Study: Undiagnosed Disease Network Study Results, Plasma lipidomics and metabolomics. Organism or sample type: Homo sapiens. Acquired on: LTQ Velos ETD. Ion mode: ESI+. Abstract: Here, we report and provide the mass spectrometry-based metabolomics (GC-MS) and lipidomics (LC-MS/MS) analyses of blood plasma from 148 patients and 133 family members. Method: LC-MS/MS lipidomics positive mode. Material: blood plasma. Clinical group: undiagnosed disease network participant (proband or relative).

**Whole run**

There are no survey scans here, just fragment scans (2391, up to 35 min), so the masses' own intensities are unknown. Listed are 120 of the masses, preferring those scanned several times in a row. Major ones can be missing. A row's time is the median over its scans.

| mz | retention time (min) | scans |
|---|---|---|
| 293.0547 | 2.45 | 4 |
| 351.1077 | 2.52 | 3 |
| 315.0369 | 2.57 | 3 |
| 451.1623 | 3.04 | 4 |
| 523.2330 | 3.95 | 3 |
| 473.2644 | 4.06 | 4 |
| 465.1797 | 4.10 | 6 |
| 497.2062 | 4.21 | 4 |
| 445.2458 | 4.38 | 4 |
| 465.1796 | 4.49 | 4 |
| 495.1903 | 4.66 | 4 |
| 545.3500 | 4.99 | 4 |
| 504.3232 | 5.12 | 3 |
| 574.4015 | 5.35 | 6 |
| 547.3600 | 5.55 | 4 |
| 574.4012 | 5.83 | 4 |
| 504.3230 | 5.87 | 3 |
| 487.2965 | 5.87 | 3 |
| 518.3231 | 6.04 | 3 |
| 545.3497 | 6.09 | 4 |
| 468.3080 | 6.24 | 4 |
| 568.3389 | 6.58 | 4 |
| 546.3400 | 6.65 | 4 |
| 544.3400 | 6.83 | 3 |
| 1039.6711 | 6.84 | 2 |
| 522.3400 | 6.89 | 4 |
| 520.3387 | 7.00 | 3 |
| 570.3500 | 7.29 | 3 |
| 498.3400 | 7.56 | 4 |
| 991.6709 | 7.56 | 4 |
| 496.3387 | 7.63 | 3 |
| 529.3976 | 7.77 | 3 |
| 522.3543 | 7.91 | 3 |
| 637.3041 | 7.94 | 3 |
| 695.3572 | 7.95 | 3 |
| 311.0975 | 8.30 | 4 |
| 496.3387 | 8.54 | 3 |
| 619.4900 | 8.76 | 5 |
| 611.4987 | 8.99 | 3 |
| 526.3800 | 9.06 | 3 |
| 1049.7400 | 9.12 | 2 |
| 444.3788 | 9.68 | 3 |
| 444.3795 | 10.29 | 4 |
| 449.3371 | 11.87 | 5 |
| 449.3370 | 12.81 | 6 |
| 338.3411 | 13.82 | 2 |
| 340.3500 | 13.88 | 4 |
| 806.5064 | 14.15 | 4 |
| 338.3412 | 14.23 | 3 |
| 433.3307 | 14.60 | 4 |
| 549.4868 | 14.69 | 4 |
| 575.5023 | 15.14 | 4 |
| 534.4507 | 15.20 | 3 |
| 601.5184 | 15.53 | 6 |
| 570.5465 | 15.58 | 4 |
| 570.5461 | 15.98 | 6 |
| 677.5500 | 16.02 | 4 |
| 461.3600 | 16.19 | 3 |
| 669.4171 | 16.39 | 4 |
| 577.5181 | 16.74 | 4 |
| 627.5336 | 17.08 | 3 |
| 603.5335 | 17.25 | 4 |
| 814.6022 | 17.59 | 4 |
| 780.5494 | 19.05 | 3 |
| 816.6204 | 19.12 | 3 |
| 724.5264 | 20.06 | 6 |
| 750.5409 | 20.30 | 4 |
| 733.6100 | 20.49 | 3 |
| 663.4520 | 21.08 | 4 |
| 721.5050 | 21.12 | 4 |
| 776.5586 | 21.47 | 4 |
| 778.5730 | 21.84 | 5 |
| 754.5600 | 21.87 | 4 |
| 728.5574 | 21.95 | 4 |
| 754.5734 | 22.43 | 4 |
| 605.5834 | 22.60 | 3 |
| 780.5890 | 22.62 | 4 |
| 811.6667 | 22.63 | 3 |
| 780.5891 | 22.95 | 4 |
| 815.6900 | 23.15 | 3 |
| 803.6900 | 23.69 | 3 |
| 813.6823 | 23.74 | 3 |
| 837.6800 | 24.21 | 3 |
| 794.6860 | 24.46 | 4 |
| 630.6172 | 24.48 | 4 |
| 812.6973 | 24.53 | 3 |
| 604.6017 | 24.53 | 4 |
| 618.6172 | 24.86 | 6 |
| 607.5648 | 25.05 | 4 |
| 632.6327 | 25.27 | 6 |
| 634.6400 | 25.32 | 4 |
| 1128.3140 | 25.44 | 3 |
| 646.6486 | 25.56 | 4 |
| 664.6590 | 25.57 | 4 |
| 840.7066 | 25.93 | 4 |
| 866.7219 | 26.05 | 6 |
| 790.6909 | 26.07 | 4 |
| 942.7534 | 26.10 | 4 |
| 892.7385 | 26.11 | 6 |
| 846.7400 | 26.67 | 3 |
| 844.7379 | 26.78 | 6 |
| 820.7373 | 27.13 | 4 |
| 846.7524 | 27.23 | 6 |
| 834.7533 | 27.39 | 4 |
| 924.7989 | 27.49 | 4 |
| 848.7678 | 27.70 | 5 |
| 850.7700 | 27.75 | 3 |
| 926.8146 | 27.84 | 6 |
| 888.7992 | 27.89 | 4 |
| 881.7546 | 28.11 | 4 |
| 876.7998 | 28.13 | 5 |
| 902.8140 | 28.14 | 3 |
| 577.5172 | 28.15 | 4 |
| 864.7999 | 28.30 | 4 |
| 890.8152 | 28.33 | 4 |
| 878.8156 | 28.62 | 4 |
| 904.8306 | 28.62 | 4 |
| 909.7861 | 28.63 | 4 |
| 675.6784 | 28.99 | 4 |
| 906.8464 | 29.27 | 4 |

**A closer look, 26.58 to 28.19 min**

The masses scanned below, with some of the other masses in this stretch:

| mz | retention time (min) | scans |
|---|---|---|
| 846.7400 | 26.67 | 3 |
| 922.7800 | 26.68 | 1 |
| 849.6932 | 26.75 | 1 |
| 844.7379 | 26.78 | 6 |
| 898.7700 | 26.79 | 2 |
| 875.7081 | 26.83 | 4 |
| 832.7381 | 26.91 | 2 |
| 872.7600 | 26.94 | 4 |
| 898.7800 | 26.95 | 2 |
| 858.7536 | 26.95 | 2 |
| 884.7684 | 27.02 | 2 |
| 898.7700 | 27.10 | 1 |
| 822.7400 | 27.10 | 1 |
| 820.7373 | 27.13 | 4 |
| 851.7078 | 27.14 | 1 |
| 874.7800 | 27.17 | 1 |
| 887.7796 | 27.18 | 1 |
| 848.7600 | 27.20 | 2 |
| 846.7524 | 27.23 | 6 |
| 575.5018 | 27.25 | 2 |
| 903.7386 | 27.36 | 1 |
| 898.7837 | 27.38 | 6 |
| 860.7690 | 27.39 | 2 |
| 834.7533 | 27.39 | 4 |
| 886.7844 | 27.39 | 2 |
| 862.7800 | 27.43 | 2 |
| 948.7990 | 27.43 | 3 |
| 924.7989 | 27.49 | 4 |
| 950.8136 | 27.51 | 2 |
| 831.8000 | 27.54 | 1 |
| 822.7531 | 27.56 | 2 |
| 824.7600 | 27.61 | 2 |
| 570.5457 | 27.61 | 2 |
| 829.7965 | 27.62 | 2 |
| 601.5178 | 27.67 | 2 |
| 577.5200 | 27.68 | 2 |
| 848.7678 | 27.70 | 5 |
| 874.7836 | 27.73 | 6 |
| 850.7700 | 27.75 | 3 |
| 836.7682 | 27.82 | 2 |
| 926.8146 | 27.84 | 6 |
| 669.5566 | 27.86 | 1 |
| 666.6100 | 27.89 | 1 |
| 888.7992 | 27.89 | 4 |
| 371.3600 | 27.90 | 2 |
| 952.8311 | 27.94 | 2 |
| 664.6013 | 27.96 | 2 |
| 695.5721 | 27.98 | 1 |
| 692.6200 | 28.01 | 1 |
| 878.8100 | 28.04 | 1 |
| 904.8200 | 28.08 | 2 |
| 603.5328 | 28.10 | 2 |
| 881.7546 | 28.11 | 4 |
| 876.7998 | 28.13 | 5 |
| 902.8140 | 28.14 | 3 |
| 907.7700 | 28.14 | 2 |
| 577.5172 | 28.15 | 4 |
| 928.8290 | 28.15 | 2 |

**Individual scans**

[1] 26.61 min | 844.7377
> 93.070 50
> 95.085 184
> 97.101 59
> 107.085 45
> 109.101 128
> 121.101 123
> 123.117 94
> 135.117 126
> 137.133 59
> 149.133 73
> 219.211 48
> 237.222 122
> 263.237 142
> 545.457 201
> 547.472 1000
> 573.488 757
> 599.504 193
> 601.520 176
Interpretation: Level 3: TG 50:4 | C53H94O6 | [M+NH4]+.
Peak assignments: 93.070 C7H9+; 95.085 C7H11+; 97.101 C7H13+; 107.085 C8H11+; 109.101 C8H13+; 121.101 C9H13+; 123.117 C9H15+; 135.117 C10H15+; 137.133 C10H17+; 149.133 C11H17+; 219.211 C16H27+; 237.222 C16H29O+; 263.237 C18H31O+; 545.457 C35H61O4+; 547.472 C35H63O4+; 573.488 C37H65O4+; 599.504 C39H67O4+; 601.520 C39H69O4+

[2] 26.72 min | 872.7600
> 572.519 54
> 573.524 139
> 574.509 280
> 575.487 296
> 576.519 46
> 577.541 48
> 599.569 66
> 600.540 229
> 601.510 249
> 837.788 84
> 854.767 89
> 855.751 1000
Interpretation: Ion formula probably C55H100NO6+. What was isolated is the M+2 isotope of that ion.

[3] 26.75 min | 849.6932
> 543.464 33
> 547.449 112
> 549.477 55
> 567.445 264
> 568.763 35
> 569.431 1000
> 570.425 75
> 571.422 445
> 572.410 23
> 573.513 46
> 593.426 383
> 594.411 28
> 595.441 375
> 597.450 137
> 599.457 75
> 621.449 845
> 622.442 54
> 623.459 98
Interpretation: Elutes with scan 1, and together they fit one molecule, C53H94O6, as [M+NH4]+ there and [M+Na]+ here. The ion is then C53H94NaO6+.

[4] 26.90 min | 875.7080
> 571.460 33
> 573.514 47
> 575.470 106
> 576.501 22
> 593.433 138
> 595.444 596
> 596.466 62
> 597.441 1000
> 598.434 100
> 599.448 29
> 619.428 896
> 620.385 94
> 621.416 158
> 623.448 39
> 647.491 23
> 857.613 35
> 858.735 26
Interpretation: Composition C55H96NaO6+; not identified further. This scan alone may not settle the call.

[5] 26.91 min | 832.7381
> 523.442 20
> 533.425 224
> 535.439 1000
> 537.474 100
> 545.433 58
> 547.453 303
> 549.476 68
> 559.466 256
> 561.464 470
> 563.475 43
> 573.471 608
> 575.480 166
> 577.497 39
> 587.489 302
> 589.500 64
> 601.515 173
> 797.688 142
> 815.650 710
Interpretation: Ion formula probably C52H98NO6+.

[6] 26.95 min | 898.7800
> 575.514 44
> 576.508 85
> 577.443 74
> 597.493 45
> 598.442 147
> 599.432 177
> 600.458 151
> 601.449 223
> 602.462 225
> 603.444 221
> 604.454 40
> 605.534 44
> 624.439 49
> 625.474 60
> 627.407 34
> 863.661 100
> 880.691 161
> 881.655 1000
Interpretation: Ion formula probably C57H104NO6+. This scan alone may not settle the call. Some main peaks are unassigned, so the spectrum may be mixed.

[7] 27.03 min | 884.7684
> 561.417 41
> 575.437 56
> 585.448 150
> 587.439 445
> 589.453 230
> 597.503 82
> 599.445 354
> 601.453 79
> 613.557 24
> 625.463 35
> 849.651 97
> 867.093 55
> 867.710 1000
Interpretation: Ion formula probably C56H102NO6+. Some main peaks are unassigned, so the spectrum may be mixed.

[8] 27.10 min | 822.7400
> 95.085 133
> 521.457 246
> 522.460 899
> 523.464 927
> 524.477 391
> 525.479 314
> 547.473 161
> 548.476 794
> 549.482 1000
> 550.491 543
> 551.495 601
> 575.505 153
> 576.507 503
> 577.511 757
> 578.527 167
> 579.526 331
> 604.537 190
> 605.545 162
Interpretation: By mass alone: 95.085 C7H11+.

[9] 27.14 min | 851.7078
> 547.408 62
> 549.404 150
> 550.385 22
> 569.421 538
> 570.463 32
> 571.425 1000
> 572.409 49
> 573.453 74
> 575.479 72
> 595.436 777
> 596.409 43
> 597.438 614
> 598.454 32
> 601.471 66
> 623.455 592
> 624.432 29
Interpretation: Composition C53H96NaO6+; not identified further. This scan alone may not settle the call.

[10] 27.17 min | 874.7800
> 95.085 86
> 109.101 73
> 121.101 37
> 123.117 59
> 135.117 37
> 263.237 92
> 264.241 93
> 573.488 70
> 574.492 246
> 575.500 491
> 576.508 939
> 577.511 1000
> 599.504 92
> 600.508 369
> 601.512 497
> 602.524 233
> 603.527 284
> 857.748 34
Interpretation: By mass alone: 123.117 C9H15+, 109.101 C8H13+, 95.085 C7H11+.

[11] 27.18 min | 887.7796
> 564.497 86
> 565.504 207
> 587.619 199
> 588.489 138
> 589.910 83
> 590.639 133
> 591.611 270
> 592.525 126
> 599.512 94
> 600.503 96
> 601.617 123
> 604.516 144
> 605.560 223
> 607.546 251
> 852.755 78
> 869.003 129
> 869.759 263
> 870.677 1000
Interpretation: Ion formula probably C55H103N2O6+. Another ion of the same compound would help confirm this.

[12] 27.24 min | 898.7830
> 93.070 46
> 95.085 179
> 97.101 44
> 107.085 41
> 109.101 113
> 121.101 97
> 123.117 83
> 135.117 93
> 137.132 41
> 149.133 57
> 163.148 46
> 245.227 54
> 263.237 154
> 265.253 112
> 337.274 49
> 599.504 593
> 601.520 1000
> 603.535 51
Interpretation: [M+NH4]+ of TG 54:5, C57H100O6 (rule-based lipid annotation).
Peak assignments: 93.070 C7H9+; 95.085 C7H11+; 97.101 C7H13+; 107.085 C8H11+; 109.101 C8H13+; 121.101 C9H13+; 123.117 C9H15+; 135.117 C10H15+; 137.132 C10H17+; 149.133 C11H17+; 163.148 C12H19+; 245.227 C18H29+; 263.237 C18H31O+; 265.253 C18H33O+; 337.274 C21H37O3+; 599.504 C39H67O4+; 601.520 C39H69O4+; 603.535 C39H71O4+

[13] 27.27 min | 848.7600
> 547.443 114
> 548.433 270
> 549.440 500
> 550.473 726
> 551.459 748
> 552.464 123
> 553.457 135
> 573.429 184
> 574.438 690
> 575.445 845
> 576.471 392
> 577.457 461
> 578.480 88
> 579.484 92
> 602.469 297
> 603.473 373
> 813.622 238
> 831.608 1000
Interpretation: Composition C53H100NO6+; not identified further. What was isolated is the M+2 isotope of that ion.

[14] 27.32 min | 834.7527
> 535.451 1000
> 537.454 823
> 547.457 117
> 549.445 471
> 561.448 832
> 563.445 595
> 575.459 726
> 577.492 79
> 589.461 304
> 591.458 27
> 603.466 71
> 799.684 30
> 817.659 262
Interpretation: Composition C52H100NO6+; not identified further. This scan alone may not settle the call. Some main peaks are unassigned, so the spectrum may be mixed.

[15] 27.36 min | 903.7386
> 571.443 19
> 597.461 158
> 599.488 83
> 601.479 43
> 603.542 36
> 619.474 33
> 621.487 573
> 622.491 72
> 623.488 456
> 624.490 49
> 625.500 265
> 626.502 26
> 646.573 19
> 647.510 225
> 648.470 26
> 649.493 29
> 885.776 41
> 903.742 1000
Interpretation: Comes out with scan 12, and the two masses fit one molecule, C57H100O6, as [M+NH4]+ there and [M+Na]+ here. So this ion is probably C57H100NaO6+.

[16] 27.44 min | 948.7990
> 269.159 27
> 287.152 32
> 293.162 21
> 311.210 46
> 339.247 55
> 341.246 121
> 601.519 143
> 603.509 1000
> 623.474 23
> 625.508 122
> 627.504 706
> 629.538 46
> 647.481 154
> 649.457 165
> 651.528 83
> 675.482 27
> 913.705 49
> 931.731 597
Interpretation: Ion formula probably C61H106NO6+.

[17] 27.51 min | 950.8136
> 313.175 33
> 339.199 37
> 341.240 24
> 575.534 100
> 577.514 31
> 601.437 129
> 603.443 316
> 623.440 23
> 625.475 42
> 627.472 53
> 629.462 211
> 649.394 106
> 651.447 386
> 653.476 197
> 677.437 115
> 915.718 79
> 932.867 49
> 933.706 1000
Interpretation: Composition C61H108NO6+; not identified further. This scan alone may not settle the call. Some main peaks are unassigned, so the spectrum may be mixed.

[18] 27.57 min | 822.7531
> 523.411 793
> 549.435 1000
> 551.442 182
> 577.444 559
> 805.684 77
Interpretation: Composition C51H100NO6+; not identified further. This scan alone may not settle the call. Some main peaks are unassigned, so the spectrum may be mixed.

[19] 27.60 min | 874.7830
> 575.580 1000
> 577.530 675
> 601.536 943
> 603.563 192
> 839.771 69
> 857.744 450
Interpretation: Composition C55H104NO6+; not identified further. This scan alone may not settle the call.

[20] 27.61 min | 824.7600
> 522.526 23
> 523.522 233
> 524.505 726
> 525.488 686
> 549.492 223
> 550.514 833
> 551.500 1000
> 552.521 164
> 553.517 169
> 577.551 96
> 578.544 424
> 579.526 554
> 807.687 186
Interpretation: Composition C51H100NO6+; not identified further. What was isolated is the M+2 isotope of that ion.

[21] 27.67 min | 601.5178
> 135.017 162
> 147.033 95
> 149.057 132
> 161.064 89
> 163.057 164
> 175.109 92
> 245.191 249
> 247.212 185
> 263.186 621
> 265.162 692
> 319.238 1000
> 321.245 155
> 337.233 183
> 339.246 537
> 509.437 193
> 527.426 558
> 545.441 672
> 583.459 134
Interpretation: Ion formula probably C39H69O4+. This scan alone may not settle the call. Some main peaks are unassigned, so the spectrum may be mixed.

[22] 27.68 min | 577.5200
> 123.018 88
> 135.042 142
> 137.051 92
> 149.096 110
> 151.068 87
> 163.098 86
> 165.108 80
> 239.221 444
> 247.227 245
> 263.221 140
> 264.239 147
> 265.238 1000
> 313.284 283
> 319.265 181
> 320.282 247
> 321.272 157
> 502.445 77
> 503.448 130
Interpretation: Ion formula probably C37H69O4+. This scan alone may not settle the call. Some main peaks are unassigned, so the spectrum may be mixed.

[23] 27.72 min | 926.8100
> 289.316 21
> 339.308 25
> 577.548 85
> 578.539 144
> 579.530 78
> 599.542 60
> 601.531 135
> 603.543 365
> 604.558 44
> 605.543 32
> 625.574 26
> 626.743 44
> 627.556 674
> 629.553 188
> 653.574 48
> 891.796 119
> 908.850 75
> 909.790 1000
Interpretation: Ion formula probably C59H106NO6+. What was isolated is the M+2 isotope of that ion.

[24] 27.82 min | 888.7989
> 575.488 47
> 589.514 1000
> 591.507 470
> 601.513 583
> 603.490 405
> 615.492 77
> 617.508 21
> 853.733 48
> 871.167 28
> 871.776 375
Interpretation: Composition C56H106NO6+; not identified further.

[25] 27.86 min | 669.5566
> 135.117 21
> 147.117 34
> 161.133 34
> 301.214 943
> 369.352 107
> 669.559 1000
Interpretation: A weak lead: CE 18:3, C45H74O2, [M+Na]+.
Peak assignments: 301.214 C18H30NaO2+; 369.352 C27H45+; 669.559 precursor

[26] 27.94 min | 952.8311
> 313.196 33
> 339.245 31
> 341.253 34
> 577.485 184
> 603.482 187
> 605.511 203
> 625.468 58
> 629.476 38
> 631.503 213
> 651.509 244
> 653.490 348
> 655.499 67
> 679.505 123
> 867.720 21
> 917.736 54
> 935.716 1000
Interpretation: Ion formula probably C61H110NO6+. Some main peaks are unassigned, so the spectrum may be mixed.

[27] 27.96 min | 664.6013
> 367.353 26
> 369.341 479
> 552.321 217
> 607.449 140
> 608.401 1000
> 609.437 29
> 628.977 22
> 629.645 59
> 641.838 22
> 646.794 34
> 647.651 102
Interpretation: Ion formula probably C45H78NO2+. This scan alone may not settle the call. Some main peaks are unassigned, so the spectrum may be mixed.

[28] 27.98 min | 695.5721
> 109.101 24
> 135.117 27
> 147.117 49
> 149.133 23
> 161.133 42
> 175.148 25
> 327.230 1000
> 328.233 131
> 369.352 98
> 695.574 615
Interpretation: Probably CE 20:4, C47H76O2, as [M+Na]+.
Peak assignments: 147.117 C11H15+; 161.133 C12H17+; 327.230 C20H32NaO2+; 369.352 C27H45+; 695.574 precursor

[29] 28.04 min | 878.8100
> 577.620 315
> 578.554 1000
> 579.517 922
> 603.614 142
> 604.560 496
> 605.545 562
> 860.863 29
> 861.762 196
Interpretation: Ion formula probably C55H106NO6+. What was isolated is the M+2 isotope of that ion.

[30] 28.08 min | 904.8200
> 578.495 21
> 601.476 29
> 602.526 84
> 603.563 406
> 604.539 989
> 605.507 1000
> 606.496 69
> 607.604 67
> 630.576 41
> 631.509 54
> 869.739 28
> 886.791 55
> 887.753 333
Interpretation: Ion formula probably C57H108NO6+. What was isolated is the M+2 isotope of that ion.

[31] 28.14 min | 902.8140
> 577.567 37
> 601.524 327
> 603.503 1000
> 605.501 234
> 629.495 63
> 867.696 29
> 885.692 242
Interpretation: Ion formula probably C57H108NO6+.

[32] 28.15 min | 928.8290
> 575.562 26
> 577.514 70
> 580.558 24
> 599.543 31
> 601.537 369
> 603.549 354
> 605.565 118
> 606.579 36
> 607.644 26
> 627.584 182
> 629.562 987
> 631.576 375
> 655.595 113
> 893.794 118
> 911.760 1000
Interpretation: Ion formula probably C59H110NO6+.

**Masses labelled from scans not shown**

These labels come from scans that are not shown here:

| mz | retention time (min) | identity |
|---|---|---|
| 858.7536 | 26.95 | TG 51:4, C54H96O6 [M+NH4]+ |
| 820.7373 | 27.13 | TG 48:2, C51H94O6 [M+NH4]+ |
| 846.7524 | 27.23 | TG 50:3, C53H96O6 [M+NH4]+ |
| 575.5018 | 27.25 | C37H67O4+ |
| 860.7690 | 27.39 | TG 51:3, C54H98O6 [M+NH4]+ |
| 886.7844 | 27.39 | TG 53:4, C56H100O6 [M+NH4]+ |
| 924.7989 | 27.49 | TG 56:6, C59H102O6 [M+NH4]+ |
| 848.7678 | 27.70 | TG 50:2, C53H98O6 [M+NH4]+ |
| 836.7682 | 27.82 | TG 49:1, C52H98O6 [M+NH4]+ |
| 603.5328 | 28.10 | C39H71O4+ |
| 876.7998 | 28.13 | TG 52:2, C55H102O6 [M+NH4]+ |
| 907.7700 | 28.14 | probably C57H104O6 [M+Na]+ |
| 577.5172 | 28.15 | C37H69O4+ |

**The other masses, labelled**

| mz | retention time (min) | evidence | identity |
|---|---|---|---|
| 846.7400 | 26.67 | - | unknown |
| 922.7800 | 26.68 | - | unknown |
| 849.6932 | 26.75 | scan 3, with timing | probably [M+Na]+ of the molecule that gives 844.7379 (TG 50:4) |
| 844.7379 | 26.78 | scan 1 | TG 50:4, C53H94O6 [M+NH4]+ |
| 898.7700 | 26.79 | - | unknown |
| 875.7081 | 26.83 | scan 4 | probably C55H96NaO6+ |
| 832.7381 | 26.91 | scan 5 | tentatively C52H98NO6+ |
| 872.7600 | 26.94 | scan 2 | perhaps an isotope peak of C55H100NO6+ |
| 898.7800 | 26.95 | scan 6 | tentatively C57H104NO6+ (the spectrum may be mixed) |
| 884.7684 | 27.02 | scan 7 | tentatively C56H102NO6+ (the spectrum may be mixed) |
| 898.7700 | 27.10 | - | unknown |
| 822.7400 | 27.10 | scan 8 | unknown |
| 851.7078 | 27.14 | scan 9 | probably C53H96NaO6+ |
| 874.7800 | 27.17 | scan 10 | unknown |
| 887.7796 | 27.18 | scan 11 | tentatively C55H103N2O6+ |
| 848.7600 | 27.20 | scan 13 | perhaps an isotope peak of C53H100NO6+ |
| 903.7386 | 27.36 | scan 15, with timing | probably [M+Na]+ of the molecule that gives 898.7837 (TG 54:5) |
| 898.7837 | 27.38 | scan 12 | TG 54:5, C57H100O6 [M+NH4]+ |
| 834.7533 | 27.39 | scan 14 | probably C52H100NO6+ (the spectrum may be mixed) |
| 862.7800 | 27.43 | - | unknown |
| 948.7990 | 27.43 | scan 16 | tentatively C61H106NO6+ |
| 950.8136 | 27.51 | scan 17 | probably C61H108NO6+ (the spectrum may be mixed) |
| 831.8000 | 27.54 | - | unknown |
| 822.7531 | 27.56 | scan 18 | probably C51H100NO6+ (the spectrum may be mixed) |
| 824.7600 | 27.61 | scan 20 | perhaps an isotope peak of C51H100NO6+ |
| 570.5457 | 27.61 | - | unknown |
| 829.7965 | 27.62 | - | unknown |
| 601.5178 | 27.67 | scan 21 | tentatively C39H69O4+ (the spectrum may be mixed) |
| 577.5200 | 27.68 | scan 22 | tentatively C37H69O4+ (the spectrum may be mixed) |
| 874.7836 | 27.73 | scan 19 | probably C55H104NO6+ |
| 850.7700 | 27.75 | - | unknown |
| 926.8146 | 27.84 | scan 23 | perhaps an isotope peak of C59H106NO6+ |
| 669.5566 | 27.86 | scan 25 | tentatively CE 18:3, C45H74O2 [M+Na]+ |
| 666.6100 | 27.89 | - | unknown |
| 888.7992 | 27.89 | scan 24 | probably C56H106NO6+ |
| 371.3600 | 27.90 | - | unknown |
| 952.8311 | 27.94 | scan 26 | tentatively C61H110NO6+ (the spectrum may be mixed) |
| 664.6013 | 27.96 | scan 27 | tentatively C45H78NO2+ (the spectrum may be mixed) |
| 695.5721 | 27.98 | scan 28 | likely CE 20:4, C47H76O2 [M+Na]+ |
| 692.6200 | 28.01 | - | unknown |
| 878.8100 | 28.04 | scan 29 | perhaps an isotope peak of C55H106NO6+ |
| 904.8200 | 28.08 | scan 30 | perhaps an isotope peak of C57H108NO6+ |
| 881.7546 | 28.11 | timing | probably [M+Na]+ of the molecule that gives 876.7998 (TG 52:2) |
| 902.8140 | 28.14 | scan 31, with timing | probably [M+NH4]+ of the molecule that gives 907.7700 (C57H104O6) |
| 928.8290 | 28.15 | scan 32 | tentatively C59H110NO6+ |

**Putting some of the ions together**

- At 26.78 min, 2 masses probably come from one molecule, TG 50:4 (C53H94O6): 844.7379 [M+NH4]+ and 849.6932 [M+Na]+.
- At 27.38 min, 2 masses probably come from one molecule, TG 54:5 (C57H100O6): 898.7837 [M+NH4]+ and 903.7386 [M+Na]+.
- At 28.13 min, 2 masses probably come from one molecule, TG 52:2 (C55H102O6): 876.7998 [M+NH4]+ and 881.7546 [M+Na]+.
- At 28.14 min, 2 masses probably come from one molecule, C57H104O6: 907.7700 [M+Na]+ and 902.8140 [M+NH4]+.